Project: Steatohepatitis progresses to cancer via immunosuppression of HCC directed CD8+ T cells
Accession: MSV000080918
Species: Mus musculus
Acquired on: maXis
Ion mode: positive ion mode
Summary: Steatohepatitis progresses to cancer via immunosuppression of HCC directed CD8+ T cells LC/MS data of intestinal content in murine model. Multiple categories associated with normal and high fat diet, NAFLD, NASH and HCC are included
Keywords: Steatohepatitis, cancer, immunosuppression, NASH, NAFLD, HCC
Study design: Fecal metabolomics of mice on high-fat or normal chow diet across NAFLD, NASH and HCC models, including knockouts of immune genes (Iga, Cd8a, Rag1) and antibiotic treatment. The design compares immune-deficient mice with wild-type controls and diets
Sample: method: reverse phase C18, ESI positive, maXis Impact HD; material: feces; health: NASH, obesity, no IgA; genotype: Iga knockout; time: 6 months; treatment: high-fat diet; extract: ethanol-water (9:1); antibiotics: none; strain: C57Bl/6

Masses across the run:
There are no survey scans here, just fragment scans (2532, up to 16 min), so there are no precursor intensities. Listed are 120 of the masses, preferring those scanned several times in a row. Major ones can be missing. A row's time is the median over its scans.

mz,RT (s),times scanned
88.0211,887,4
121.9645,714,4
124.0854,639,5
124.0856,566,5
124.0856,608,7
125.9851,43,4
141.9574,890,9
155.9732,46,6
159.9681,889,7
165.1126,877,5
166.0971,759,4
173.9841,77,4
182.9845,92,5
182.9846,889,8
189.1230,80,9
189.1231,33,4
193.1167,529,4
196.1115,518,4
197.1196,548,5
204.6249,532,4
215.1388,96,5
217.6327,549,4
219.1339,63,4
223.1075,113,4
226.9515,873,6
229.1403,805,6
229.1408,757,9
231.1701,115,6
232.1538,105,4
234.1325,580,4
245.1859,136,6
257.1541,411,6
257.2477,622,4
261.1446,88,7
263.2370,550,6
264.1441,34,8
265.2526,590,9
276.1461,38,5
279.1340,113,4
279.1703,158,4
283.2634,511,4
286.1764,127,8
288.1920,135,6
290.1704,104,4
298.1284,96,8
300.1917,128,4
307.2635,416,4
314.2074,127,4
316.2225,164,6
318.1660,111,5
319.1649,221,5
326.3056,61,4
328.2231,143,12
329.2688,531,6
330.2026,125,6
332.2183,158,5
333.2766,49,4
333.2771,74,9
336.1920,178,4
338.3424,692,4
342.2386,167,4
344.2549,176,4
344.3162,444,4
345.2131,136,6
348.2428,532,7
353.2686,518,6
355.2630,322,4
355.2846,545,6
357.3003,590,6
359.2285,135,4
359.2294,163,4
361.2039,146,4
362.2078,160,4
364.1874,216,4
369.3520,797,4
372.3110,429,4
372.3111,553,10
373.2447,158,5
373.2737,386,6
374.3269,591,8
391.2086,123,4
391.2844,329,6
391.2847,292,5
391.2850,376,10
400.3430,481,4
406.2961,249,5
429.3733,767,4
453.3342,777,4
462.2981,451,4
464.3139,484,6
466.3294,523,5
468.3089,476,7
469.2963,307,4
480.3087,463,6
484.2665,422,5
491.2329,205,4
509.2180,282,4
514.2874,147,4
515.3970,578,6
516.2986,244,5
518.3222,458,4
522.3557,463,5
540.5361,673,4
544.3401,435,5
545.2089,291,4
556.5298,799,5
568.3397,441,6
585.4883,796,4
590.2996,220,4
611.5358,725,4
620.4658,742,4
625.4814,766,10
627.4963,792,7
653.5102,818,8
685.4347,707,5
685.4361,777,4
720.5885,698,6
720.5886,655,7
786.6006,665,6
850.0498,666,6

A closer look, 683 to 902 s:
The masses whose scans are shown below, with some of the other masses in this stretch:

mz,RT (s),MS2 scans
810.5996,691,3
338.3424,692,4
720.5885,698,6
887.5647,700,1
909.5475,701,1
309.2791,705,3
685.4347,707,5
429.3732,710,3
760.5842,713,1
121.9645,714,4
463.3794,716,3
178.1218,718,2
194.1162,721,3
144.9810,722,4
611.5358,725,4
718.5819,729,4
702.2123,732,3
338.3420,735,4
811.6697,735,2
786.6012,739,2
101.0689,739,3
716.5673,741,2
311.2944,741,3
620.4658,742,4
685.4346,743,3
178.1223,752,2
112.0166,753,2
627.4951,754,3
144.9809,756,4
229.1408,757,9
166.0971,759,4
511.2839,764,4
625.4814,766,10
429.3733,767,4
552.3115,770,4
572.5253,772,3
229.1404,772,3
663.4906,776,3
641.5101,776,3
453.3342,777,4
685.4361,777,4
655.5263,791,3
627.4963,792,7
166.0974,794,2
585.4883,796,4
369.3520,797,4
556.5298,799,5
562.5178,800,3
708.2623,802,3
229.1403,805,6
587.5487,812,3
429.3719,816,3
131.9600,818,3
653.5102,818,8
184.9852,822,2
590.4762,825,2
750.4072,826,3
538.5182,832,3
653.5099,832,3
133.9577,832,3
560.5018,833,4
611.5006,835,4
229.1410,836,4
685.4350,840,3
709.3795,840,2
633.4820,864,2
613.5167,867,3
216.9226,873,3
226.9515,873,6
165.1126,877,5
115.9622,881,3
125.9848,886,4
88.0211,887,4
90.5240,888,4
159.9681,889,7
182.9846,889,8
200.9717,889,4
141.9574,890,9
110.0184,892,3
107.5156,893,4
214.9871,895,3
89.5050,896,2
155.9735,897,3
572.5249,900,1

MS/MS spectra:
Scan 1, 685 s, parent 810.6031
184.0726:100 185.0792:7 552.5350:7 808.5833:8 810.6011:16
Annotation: Likely formula C46H84NO8P ([M+H]+, ion C46H85NO8P+). Class: Glycerophospholipids.
Peak formulas, by exact mass: 810.6011 C46H85NO8P+ precursor; 552.5350 C35H70NO3+; 185.0792 C9H13O4+; 184.0726 C5H15NO4P+

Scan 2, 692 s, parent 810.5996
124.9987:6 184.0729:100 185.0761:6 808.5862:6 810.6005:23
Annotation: phosphatidylcholine; PC 38:4; C46H84NO8P; [M+H]+. Sum composition; the individual chains are not resolved.
Peak formulas, by exact mass: 810.6005 C46H85NO8P+ precursor; 184.0729 C5H15NO4P+; 124.9987 C2H6O4P+

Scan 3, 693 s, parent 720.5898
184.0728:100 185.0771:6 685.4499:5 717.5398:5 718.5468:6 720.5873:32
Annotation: Lipid: PC O-32:0 (C40H82NO7P, [M+H]+). Sum composition; the individual chains are not resolved.
Peak formulas, by exact mass: 720.5873 C40H83NO7P+ precursor; 184.0728 C5H15NO4P+

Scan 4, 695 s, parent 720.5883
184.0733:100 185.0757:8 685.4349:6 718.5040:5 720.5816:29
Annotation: Level 3: PC O-32:0 | C40H82NO7P | [M+H]+. Only the total of carbons and double bonds is known.
Peak formulas, by exact mass: 720.5816 C40H83NO7P+ precursor; 184.0733 C5H15NO4P+

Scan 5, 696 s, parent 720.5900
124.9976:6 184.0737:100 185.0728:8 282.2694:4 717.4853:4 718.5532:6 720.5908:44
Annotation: [M+H]+ of PC O-32:0, C40H82NO7P (rule-based lipid annotation).

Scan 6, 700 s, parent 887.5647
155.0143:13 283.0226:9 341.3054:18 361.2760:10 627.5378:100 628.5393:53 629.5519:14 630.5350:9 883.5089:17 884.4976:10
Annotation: Tentative composition C47H84O13P+.

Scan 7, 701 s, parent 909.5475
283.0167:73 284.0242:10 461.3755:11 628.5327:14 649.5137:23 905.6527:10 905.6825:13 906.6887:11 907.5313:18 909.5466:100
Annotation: Likely the lipid PI 38:4 (C47H83O13P, [M+Na]+).
Peak formulas, by exact mass: 909.5466 C47H83NaO13P+ precursor; 283.0167 C6H13NaO9P+

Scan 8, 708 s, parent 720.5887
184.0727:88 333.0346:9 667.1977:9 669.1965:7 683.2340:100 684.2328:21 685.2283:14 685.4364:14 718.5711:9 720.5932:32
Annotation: Level 3: PC O-32:0 | C40H82NO7P | [M+H]+.
Peak formulas, by exact mass: 720.5932 C40H83NO7P+ precursor; 184.0727 C5H15NO4P+

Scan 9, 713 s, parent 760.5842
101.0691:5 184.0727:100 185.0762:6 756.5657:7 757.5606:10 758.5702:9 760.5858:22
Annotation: phosphatidylcholine; PC 34:1; C42H82NO8P; [M+H]+. Sum composition; the individual chains are not resolved.
Peak formulas, by exact mass: 760.5858 C42H83NO8P+ precursor; 184.0727 C5H15NO4P+

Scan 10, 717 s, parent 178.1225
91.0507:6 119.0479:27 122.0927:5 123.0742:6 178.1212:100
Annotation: The ion is C11H16NO+.
Peak formulas, by exact mass: 178.1212 C11H16NO+ precursor; 119.0479 C8H7O+ (loss of C3H9N)

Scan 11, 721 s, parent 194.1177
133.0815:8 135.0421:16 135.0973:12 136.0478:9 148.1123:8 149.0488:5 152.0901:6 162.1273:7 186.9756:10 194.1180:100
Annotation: Likely formula C11H15NO2 ([M+H]+, ion C11H16NO2+).

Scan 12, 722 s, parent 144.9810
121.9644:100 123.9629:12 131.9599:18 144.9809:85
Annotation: Reads as inorganic or metal-containing ion.

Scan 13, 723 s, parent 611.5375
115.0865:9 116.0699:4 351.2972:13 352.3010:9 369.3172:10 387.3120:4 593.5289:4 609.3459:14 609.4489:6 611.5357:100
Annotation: The ion is C36H71N2O5+. This scan alone may not settle the call.

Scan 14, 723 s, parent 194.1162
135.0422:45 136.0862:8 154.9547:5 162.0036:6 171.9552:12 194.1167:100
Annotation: Neutral losses: C3H9N to 135.0422. Fragments with one fitting formula: 136.0862 C7H10N3+. Formula: undetermined. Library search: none.

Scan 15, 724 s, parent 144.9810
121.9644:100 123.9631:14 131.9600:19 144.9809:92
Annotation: Reads as inorganic or metal-containing ion.

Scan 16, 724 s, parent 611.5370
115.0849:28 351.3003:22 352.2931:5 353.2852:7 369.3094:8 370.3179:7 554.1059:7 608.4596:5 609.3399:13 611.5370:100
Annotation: Formula: undetermined. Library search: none.

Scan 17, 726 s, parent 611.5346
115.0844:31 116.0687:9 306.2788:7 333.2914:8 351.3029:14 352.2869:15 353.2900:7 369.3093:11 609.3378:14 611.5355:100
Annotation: Tentative composition C36H71N2O5+.

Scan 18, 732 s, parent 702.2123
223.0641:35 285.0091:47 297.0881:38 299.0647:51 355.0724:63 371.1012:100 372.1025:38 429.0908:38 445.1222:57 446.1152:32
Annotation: Reads as siloxane background ion.

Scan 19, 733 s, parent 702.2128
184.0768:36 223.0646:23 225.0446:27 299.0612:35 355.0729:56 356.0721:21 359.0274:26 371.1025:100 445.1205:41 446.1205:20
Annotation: Reads as siloxane background ion. This scan alone may not settle the call.

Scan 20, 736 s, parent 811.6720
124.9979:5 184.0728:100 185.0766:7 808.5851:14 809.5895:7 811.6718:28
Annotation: Fragments are those of a sphingomyelin. Mass fits SM 42:3;O2, C47H91N2O6P, as [M+H]+.
Peak formulas, by exact mass: 811.6718 C47H92N2O6P+ precursor; 184.0728 C5H15NO4P+; 124.9979 C4HN2O3+

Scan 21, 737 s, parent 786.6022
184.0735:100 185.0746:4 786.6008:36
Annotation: phosphatidylcholine; PC 36:2; C44H84NO8P; [M+H]+.
Peak formulas, by exact mass: 786.6008 C44H85NO8P+ precursor; 184.0735 C5H15NO4P+

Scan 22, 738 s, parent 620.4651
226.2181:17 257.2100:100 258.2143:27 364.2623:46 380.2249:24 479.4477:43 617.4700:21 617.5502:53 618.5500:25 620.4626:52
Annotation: Likely the lipid PE O-28:1 (C33H66NO7P, [M+H]+).

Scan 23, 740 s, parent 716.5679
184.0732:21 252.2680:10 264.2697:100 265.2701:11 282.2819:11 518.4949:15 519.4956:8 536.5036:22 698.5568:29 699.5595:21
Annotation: The ion is C40H78NO9+. This scan alone may not settle the call.

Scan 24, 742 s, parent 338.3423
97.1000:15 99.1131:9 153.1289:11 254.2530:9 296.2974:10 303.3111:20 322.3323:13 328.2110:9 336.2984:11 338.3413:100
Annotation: Tentative composition C22H44NO+.

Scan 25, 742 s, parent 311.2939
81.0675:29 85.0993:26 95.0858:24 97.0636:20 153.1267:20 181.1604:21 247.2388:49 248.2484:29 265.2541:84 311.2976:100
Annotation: Fragments with one fitting formula: 153.1267 C10H17O+, 95.0858 C7H11+. Formula: undetermined. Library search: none.

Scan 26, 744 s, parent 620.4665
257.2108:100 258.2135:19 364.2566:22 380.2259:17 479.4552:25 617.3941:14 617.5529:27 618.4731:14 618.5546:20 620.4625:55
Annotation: Tentative composition C33H67NO7P+.

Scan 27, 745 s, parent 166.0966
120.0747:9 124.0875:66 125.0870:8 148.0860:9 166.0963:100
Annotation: Likely formula C8H11N3O ([M+H]+, ion C8H12N3O+).

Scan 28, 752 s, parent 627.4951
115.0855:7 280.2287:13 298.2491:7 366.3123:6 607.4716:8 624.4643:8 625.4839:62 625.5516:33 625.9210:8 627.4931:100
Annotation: Tentative composition C38H68NaO5+. This ion alone may not settle the call.

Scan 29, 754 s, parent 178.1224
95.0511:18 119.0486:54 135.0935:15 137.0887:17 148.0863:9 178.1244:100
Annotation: Neutral losses: C3H9N to 119.0486. Fragments with one fitting formula: 148.0863 C8H10N3+. Formula: undetermined. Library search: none.

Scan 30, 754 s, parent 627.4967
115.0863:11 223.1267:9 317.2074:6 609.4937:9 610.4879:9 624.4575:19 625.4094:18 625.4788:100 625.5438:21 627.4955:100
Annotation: Tentative composition C38H68NaO5+. This ion alone may not settle the call.

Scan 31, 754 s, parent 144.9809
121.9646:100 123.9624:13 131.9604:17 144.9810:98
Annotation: Reads as inorganic or metal-containing ion.

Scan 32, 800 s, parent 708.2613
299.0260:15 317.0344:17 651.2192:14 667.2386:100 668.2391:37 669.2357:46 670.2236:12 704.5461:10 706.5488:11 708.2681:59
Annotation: Ranked ion formulas (unconfirmed): C35H43NNaO13+, score 0.09. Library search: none.

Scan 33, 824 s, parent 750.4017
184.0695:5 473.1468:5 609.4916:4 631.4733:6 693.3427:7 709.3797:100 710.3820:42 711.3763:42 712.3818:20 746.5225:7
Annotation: Ranked ion formulas (unconfirmed): C37H61NNaO13+, score 0.13. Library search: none.

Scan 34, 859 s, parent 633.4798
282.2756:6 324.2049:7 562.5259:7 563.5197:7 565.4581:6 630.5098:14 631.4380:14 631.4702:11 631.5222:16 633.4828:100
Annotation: Formula: undetermined. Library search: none.

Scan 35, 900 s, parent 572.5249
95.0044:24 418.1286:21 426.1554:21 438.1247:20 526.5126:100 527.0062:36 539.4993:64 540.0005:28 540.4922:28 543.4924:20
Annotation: Tentative composition C34H70NO5+. Much of the strong signal is not assigned to this ion.

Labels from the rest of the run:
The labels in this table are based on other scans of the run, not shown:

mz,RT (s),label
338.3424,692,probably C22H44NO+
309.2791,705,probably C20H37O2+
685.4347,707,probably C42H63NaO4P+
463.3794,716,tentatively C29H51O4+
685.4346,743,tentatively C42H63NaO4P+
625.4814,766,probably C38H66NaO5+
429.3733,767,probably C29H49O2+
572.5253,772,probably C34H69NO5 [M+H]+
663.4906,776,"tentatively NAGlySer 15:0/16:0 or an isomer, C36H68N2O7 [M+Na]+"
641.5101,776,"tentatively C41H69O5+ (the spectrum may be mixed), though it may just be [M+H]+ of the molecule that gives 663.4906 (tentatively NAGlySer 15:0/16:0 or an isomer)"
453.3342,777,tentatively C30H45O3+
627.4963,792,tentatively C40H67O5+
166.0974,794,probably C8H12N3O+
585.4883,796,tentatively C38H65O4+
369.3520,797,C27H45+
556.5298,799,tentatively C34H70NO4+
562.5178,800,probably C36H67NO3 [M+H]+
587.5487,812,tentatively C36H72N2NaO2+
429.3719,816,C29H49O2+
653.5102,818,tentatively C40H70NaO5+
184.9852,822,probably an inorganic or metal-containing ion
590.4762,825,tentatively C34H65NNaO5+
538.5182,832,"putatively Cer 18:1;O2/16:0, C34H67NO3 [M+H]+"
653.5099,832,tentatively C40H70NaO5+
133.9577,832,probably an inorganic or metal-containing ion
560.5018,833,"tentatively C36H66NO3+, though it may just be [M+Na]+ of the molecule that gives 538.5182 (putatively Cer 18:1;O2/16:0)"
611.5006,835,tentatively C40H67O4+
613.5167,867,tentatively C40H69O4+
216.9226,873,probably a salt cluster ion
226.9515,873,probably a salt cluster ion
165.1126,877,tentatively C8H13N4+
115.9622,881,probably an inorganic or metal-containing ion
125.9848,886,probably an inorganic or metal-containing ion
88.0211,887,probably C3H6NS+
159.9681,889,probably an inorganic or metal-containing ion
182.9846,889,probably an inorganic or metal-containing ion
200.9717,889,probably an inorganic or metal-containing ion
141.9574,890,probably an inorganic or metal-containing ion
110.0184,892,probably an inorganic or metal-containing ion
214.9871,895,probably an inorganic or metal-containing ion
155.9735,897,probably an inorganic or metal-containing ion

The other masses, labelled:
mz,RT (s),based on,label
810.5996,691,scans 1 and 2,"PC 38:4, C46H84NO8P [M+H]+"
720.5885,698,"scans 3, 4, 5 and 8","PC O-32:0, C40H82NO7P [M+H]+"
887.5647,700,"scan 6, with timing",probably [M+H]+ of the molecule that gives 909.5475 (likely PI 38:4)
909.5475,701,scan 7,"likely PI 38:4, C47H83O13P [M+Na]+"
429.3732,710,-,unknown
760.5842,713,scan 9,"PC 34:1, C42H82NO8P [M+H]+"
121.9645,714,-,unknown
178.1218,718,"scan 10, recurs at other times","C11H16NO+ (perhaps background, or a peak's tail)"
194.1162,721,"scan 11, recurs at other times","probably C11H15NO2 [M+H]+ (perhaps background, or a peak's tail)"
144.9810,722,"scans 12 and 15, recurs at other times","probably an inorganic or metal-containing ion (perhaps background, or a peak's tail)"
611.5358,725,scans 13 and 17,probably C36H71N2O5+
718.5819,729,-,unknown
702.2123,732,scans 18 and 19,probably a siloxane background ion
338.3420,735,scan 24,tentatively C22H44NO+
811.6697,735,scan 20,"SM 42:3;O2, C47H91N2O6P [M+H]+"
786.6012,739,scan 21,"PC 36:2, C44H84NO8P [M+H]+"
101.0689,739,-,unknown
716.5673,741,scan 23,probably C40H78NO9+
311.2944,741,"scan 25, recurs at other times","unknown (perhaps background, or a peak's tail)"
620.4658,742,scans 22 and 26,"likely PE O-28:1, C33H66NO7P [M+H]+"
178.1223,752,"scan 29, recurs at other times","unknown (perhaps background, or a peak's tail)"
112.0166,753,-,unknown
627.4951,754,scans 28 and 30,tentatively C38H68NaO5+
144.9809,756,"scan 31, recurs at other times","probably an inorganic or metal-containing ion (perhaps background, or a peak's tail)"
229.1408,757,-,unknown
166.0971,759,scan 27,probably C8H11N3O [M+H]+
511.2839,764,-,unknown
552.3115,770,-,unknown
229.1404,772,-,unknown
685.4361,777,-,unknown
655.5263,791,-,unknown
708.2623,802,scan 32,unknown
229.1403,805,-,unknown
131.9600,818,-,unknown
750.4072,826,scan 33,unknown
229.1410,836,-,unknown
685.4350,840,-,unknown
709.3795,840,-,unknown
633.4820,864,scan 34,unknown
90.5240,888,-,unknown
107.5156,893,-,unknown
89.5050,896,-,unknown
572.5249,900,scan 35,tentatively C34H70NO5+ (the spectrum may be mixed)

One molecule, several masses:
- At 701 s, 2 masses probably come from one molecule, likely PI 38:4 (C47H83O13P): 909.5475 [M+Na]+ and 887.5647 [M+H]+.